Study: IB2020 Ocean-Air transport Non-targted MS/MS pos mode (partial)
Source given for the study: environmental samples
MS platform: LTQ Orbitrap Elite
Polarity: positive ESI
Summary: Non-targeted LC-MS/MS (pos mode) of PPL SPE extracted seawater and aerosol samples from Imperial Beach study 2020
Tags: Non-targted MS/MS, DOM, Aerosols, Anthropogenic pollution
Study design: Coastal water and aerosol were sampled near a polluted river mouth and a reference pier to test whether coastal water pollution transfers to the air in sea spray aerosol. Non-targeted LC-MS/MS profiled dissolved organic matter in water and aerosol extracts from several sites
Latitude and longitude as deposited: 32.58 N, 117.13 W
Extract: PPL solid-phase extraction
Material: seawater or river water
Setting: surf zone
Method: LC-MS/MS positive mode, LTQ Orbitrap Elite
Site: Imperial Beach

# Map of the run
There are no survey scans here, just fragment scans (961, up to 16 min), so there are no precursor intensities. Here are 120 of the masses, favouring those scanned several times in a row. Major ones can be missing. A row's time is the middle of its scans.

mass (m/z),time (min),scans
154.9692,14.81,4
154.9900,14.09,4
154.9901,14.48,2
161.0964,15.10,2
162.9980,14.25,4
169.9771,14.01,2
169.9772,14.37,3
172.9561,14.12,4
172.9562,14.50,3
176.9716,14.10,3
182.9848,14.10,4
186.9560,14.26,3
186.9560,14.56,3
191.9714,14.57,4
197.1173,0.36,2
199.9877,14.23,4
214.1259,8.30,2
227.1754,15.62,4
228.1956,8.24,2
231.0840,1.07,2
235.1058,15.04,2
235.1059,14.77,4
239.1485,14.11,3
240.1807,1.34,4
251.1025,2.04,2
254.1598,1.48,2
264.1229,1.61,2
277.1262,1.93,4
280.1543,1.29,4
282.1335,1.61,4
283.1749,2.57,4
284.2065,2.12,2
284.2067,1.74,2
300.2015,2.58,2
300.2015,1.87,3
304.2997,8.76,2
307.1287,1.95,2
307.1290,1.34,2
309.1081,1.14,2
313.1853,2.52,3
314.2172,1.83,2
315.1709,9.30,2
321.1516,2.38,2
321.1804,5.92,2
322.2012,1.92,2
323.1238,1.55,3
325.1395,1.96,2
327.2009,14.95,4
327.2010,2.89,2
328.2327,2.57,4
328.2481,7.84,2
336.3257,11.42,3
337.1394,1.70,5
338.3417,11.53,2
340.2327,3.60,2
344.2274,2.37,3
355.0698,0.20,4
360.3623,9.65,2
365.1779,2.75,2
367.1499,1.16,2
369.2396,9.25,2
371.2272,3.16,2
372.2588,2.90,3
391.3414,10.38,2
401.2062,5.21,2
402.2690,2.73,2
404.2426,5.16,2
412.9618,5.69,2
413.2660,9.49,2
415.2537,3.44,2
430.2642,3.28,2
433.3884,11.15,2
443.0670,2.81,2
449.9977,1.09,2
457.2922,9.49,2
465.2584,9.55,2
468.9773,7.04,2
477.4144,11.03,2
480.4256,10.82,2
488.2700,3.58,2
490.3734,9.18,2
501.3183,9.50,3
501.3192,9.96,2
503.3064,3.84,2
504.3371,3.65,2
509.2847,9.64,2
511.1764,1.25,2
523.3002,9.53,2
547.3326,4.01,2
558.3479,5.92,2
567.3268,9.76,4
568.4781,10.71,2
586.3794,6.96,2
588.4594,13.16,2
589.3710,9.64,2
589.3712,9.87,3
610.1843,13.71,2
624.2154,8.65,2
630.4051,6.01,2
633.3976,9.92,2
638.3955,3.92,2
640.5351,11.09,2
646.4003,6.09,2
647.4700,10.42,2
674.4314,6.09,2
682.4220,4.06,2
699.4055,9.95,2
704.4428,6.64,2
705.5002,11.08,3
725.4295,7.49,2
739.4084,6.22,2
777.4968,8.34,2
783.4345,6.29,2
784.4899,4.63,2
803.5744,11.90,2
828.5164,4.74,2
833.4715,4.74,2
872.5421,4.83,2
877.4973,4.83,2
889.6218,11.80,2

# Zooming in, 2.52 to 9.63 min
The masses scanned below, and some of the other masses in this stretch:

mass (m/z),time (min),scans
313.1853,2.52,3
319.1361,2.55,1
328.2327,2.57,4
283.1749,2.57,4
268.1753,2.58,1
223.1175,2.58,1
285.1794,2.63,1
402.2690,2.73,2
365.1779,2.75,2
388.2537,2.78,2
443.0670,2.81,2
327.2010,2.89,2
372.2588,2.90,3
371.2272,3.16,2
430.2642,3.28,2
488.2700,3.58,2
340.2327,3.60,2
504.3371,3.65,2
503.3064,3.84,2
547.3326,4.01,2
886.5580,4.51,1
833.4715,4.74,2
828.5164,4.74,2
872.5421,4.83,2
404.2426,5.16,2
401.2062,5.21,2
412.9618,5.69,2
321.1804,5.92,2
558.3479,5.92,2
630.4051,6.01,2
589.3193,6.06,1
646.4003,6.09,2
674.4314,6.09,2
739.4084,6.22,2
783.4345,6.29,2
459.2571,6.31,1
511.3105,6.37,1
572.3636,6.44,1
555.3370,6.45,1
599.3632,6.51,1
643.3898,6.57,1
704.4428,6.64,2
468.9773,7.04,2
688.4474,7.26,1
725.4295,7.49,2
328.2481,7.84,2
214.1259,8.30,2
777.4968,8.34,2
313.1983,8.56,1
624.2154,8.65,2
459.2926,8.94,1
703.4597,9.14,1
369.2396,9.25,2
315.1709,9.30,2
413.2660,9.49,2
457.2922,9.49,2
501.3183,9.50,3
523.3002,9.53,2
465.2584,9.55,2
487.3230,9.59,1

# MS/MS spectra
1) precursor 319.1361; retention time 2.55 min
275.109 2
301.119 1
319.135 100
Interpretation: Ion formula probably C12H24NaO8+. Estimated probability 0.82.
Peak assignments:
  275.109 C10H20NaO7+ (C2H4O lost)
  319.135 precursor

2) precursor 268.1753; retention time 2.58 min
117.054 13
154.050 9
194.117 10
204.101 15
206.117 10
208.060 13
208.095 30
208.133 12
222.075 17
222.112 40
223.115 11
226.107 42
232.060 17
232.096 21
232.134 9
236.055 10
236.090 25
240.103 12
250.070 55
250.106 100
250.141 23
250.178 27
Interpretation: Ion formula C11H26NO6+; adduct and structure open. A better scan would help confirm this.

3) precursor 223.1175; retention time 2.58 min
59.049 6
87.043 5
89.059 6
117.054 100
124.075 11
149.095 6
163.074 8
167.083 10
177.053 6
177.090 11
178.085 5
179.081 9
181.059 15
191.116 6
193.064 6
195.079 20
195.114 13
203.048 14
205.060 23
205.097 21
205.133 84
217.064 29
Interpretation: Fragments with one fitting formula: 149.095 C10H13O+, 117.054 C5H9O3+, 89.059 C4H9O2+, 87.043 C4H7O2+, 59.049 C3H7O+.

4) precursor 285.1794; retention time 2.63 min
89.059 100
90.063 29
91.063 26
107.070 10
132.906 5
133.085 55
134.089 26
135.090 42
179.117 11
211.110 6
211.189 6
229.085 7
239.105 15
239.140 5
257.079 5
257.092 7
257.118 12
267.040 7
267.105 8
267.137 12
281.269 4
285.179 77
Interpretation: Fragments with one fitting formula: 133.085 C6H13O3+, 107.070 C4H11O3+, 89.059 C4H9O2+. Commonly read as 133.085 (polyethylene glycol unit), 89.059 (polyethylene glycol unit), though other structures fit.

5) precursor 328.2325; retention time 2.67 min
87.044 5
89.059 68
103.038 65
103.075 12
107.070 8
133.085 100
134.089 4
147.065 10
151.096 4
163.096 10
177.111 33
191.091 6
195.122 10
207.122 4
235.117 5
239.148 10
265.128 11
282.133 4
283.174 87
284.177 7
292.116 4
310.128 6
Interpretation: Ion C14H34NO7+, likely [M+NH4]+ of C14H30O7; structure open. Estimated probability 0.90. Likely class: Organooxygen compounds.
Peak assignments:
  87.044 C4H7O2+
  89.059 C4H9O2+
  103.038 C4H7O3+
  103.075 C5H11O2+
  107.070 C4H11O3+
  133.085 C6H13O3+
  147.065 C6H11O4+
  151.096 C6H15O4+
  163.096 C7H15O4+
  177.111 C8H17O4+
  195.122 C8H19O5+
  239.148 C10H23O6+ (C4H11NO lost)
  283.174 C12H27O7+ (C2H7N lost)

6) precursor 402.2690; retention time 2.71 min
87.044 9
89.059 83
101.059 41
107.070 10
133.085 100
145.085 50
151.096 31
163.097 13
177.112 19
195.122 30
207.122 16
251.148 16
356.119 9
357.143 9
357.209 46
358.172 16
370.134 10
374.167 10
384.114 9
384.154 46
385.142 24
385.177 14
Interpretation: Ion C17H40NO9+, likely [M+NH4]+ of C17H36O9; structure open. Estimated probability 0.87.
Peak assignments:
  87.044 C4H7O2+
  89.059 C4H9O2+
  101.059 C5H9O2+
  107.070 C4H11O3+
  133.085 C6H13O3+
  145.085 C7H13O3+
  151.096 C6H15O4+
  163.097 C7H15O4+
  177.112 C8H17O4+
  195.122 C8H19O5+
  207.122 C9H19O5+
  357.209 C15H33O9+ (C2H7N lost)

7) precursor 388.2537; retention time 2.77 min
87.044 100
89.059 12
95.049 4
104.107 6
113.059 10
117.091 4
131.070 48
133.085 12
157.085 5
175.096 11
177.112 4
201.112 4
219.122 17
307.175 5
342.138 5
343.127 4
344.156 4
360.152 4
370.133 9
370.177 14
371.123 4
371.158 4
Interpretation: [M+NH4]+ of C16H34O9; a weak lead is Octaethylene glycol, OCCOCCOCCOCCOCCOCCOCCOCCO or something close to it. Estimated probability 0.64. Likely class: Organooxygen compounds.
Peak assignments:
  87.044 C4H7O2+
  89.059 C4H9O2+
  113.059 C6H9O2+
  131.070 C6H11O3+
  133.085 C6H13O3+
  157.085 C8H13O3+
  175.096 C8H15O4+
  177.112 C8H17O4+
  201.112 C10H17O4+
Chance of each structure for C16H34O9 [M+NH4]+:
  Octaethylene glycol, OCCOCCOCCOCCOCCOCCOCCOCCO, p=0.38
  something else, p=0.62

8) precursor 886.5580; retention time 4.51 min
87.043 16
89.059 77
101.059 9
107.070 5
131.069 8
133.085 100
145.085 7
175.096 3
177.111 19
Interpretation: Ion formula probably C39H84NO20+. Estimated probability 0.65.
Peak assignments:
  87.043 C4H7O2+
  89.059 C4H9O2+
  101.059 C5H9O2+
  107.070 C4H11O3+
  131.069 C6H11O3+
  133.085 C6H13O3+
  145.085 C7H13O3+
  177.111 C8H17O4+
Chance of each structure for C39H80O20 [M+NH4]+:
  COCCOCCOCCOCCOCCOCCOCCOCCOCCOCCOCCOCCOCCOCCOCCOCCOCCOCCOCCO, p=0.46
  something else, p=0.54

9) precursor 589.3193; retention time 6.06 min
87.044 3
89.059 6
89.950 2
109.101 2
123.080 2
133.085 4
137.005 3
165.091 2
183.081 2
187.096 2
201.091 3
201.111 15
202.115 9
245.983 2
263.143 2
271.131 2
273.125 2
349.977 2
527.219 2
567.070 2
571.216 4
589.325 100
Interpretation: Fragments with one fitting formula: 133.085 C6H13O3+, 123.080 C8H11O+, 89.059 C4H9O2+, 87.044 C4H7O2+. Commonly read as 133.085 (polyethylene glycol unit), 89.059 (polyethylene glycol unit), though other structures fit.

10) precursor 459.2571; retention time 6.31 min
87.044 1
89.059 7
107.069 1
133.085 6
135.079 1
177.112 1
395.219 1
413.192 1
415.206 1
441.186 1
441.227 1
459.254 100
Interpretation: Fragments with one fitting formula: 135.079 C9H11O+, 133.085 C6H13O3+, 107.069 C4H11O3+, 89.059 C4H9O2+, 87.044 C4H7O2+. Commonly read as 133.085 (polyethylene glycol unit), 89.059 (polyethylene glycol unit), though other structures fit. Formula candidates: C23H39O9+ 0.15.

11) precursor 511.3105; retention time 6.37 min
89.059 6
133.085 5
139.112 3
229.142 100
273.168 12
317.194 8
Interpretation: Ion C24H47O11+, likely [M+H]+ of C24H46O11; structure open. Estimated probability 0.93.
Peak assignments:
  89.059 C4H9O2+
  133.085 C6H13O3+
  229.142 C12H21O4+
  273.168 C14H25O5+
  317.194 C16H29O6+

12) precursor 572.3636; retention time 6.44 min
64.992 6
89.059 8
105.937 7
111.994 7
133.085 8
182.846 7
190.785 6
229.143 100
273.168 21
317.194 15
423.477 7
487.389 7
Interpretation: Ion formula C26H54NO12+; adduct and structure open. Another ion of the same compound would help confirm this. Estimated probability 0.95.
Peak assignments:
  89.059 C4H9O2+
  133.085 C6H13O3+
  229.143 C12H21O4+
  273.168 C14H25O5+

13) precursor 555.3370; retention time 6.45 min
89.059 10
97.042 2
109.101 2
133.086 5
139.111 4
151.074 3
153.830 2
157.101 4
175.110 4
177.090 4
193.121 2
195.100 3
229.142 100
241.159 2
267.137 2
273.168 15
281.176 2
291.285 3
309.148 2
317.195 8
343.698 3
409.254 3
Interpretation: [M+H]+ of C26H50O12; a weak lead is O=C(CCCCCCCCC(=O)OCCOCCOCCOCCO)OCCOCCOCCOCCO or something close to it. Estimated probability 0.52.
Peak assignments:
  89.059 C4H9O2+
  133.086 C6H13O3+
  175.110 C12H15O+
  177.090 C11H13O2+
  229.142 C12H21O4+
  273.168 C14H25O5+
  317.195 C16H29O6+
Chance of each structure for C26H50O12 [M+H]+:
  O=C(CCCCCCCCC(=O)OCCOCCOCCOCCO)OCCOCCOCCOCCO, p=0.41
  O=C(O)CCCCCCCCC(=O)OCCOCCOCCOCCOCCOCCOCCOCCO (in silico), p=0.08
  something else, p=0.51

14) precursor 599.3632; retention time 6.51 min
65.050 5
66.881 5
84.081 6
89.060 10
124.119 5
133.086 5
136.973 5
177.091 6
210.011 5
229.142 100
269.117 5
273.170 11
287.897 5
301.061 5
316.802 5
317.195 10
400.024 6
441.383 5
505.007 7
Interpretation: Ion formula C28H55O13+; adduct and structure open. Another ion of the same compound would help confirm this. Estimated probability 0.96.
Peak assignments:
  89.060 C4H9O2+
  133.086 C6H13O3+
  177.091 C11H13O2+
  229.142 C12H21O4+
  317.195 C16H29O6+

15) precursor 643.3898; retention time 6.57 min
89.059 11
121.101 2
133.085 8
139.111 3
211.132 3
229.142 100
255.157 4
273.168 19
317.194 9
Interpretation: Ion formula C30H59O14+; adduct and structure open. Estimated probability 0.99.
Peak assignments:
  89.059 C4H9O2+
  133.085 C6H13O3+
  229.142 C12H21O4+
  255.157 C14H23O4+
  273.168 C14H25O5+
  317.194 C16H29O6+

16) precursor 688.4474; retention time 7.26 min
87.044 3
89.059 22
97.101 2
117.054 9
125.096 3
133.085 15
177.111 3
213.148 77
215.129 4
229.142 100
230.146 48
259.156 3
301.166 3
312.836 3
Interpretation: Ion C32H66NO14+, likely [M+NH4]+ of C32H62O14; structure open. Estimated probability 0.92.
Peak assignments:
  89.059 C4H9O2+
  117.054 C5H9O3+
  133.085 C6H13O3+
  213.148 C12H21O3+
  229.142 C12H21O4+

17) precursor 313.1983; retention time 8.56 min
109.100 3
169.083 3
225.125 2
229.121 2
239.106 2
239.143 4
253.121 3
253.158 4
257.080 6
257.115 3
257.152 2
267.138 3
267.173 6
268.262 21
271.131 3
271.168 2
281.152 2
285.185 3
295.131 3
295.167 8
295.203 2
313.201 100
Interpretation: Fragments with one fitting formula: 109.100 C8H13+.

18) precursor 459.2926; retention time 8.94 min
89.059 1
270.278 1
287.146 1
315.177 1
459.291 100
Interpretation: Ion formula C22H44NaO8+; adduct and structure open. Estimated probability 0.95.
Peak assignments:
  89.059 C4H9O2+
  287.146 C12H24NaO6+
  315.177 C14H28NaO6+
  459.291 precursor
Chance of each structure for C22H44O8 [M+Na]+:
  CCCCCCCCCCOCCOCCOCCOCCOCCOCC(=O)O, p=0.14
  something else, p=0.86

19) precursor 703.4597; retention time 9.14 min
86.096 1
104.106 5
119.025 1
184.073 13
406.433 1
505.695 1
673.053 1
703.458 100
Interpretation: Fragments with one fitting formula: 104.106 C5H14NO+, 86.096 C5H12N+. Commonly read as 104.106 (choline), though other structures fit.

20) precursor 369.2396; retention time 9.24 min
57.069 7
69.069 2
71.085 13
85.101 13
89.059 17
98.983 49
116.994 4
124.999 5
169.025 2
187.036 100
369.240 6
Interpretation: Ion C17H38O6P+, likely [M+H]+ of C17H37O6P; structure open. Estimated probability 0.93. Likely class: Organic phosphoric acids and derivatives.
Peak assignments:
  57.069 C4H9+
  71.085 C5H11+
  85.101 C6H13+
  89.059 C4H9O2+
  98.983 H4O4P+
  124.999 C2H6O4P+
  187.036 C4H12O6P+
  369.240 precursor
Chance of each structure for C17H37O6P [M+H]+:
  2-(2-tridecoxyethoxy)ethyl dihydrogen phosphate, CCCCCCCCCCCCCOCCOCCOP(=O)(O)O, p=0.23
  2-[2-(11-methyldodecoxy)ethoxy]ethyl dihydrogen phosphate, CC(C)CCCCCCCCCCOCCOCCOP(=O)(O)O, p=0.13
  something else, p=0.64

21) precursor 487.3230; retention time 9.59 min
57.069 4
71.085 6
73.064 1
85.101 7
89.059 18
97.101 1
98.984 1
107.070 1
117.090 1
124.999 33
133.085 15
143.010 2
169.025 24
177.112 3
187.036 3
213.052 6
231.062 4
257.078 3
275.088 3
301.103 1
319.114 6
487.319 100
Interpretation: Fragments with one fitting formula: 133.085 C6H13O3+, 89.059 C4H9O2+, 85.101 C6H13+, 71.085 C5H11+, 57.069 C4H9+. Commonly read as 133.085 (polyethylene glycol unit), 89.059 (polyethylene glycol unit), though other structures fit. Formula candidates: C24H48NaO8+ 0.11.

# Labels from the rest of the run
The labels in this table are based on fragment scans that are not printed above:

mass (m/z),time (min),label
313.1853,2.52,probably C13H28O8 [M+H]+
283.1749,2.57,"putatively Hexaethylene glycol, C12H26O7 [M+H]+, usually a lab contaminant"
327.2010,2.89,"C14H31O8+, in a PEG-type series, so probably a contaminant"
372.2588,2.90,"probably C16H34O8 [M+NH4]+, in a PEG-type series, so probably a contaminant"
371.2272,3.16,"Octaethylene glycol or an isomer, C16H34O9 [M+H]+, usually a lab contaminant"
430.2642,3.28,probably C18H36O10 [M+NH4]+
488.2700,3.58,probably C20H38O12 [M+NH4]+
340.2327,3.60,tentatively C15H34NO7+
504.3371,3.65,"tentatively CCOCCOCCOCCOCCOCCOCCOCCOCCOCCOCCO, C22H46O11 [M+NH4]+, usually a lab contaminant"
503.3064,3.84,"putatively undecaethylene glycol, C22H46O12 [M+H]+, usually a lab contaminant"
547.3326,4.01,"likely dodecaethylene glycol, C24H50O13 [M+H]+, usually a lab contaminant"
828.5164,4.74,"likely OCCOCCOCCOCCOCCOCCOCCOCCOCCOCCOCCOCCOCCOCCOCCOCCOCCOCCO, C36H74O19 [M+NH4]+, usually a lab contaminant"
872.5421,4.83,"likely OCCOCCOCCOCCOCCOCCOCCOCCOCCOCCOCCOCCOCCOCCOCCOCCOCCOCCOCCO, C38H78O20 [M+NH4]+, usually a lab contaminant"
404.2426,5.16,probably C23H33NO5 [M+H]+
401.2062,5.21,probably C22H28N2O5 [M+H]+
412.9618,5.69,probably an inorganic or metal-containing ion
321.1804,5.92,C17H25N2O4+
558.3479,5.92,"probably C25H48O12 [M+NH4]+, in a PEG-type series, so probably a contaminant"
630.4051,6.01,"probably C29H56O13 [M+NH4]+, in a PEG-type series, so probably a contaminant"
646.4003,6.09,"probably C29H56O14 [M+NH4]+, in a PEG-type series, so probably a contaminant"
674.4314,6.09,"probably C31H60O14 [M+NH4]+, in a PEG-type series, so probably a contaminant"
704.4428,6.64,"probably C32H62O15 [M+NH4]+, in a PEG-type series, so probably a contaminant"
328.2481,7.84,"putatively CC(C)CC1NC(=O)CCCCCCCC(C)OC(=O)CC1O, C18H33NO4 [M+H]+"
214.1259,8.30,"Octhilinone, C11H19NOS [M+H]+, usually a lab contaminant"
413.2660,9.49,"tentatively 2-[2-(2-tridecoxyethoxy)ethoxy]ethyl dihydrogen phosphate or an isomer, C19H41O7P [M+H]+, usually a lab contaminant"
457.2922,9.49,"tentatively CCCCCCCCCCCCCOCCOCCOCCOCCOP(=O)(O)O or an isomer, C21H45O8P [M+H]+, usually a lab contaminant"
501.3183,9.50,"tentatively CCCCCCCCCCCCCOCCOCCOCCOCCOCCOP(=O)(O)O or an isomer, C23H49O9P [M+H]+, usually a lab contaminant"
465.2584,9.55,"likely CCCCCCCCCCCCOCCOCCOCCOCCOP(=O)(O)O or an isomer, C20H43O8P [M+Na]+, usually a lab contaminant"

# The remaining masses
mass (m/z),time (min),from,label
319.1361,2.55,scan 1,tentatively C12H24NaO8+
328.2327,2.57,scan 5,"probably C14H30O7 [M+NH4]+, in a PEG-type series, so probably a contaminant"
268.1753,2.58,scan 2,probably C11H26NO6+
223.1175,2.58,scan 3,unknown
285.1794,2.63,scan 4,unknown
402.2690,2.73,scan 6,probably C17H36O9 [M+NH4]+
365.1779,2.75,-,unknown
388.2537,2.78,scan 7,"tentatively Octaethylene glycol or an isomer, C16H34O9 [M+NH4]+, usually a lab contaminant"
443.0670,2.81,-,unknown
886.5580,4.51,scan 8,tentatively C39H84NO20+
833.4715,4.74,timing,"probably [M+Na]+ of the molecule that gives 828.5164 (C36H74O19), usually a lab contaminant"
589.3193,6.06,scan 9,unknown
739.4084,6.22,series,"probably an ethoxylated polymer, in a series with steps of C2H4O"
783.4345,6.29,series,"probably an ethoxylated polymer, in a series with steps of C2H4O"
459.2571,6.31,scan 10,unknown
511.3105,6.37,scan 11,probably C24H46O11 [M+H]+
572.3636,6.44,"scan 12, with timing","probably [M+NH4]+ of the molecule that gives 555.3370 (tentatively O=C(CCCCCCCCC(=O)OCCOCCOCCOCCO)OCCOCCOCCOCCO or an isomer), usually a lab contaminant"
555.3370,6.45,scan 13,"tentatively O=C(CCCCCCCCC(=O)OCCOCCOCCOCCO)OCCOCCOCCOCCO or an isomer, C26H50O12 [M+H]+, usually a lab contaminant"
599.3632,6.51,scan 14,probably C28H55O13+
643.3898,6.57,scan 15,C30H59O14+
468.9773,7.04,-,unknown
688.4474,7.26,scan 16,probably C32H62O14 [M+NH4]+
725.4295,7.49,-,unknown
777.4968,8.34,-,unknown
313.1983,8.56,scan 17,unknown
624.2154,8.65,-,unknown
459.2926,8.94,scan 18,C22H44NaO8+
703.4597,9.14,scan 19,unknown
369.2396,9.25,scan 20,"probably C17H37O6P [M+H]+, in a PEG-type series, so probably a contaminant"
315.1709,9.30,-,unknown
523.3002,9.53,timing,"probably [M+Na]+ of the molecule that gives 501.3183 (tentatively CCCCCCCCCCCCCOCCOCCOCCOCCOCCOP(=O)(O)O or an isomer), usually a lab contaminant"
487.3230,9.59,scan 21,unknown

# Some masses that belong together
- At 4.74 min, 2 masses probably come from one molecule, likely OCCOCCOCCOCCOCCOCCOCCOCCOCCOCCOCCOCCOCCOCCOCCOCCOCCOCCO (C36H74O19), usually a lab contaminant: 828.5164 [M+NH4]+ and 833.4715 [M+Na]+.
- At 6.45 min, 2 masses probably come from one molecule, tentatively O=C(CCCCCCCCC(=O)OCCOCCOCCOCCO)OCCOCCOCCOCCO or an isomer (C26H50O12), usually a lab contaminant: 555.3370 [M+H]+ and 572.3636 [M+NH4]+.
- At 9.50 min, 2 masses probably come from one molecule, tentatively CCCCCCCCCCCCCOCCOCCOCCOCCOCCOP(=O)(O)O or an isomer (C23H49O9P), usually a lab contaminant: 501.3183 [M+H]+ and 523.3002 [M+Na]+.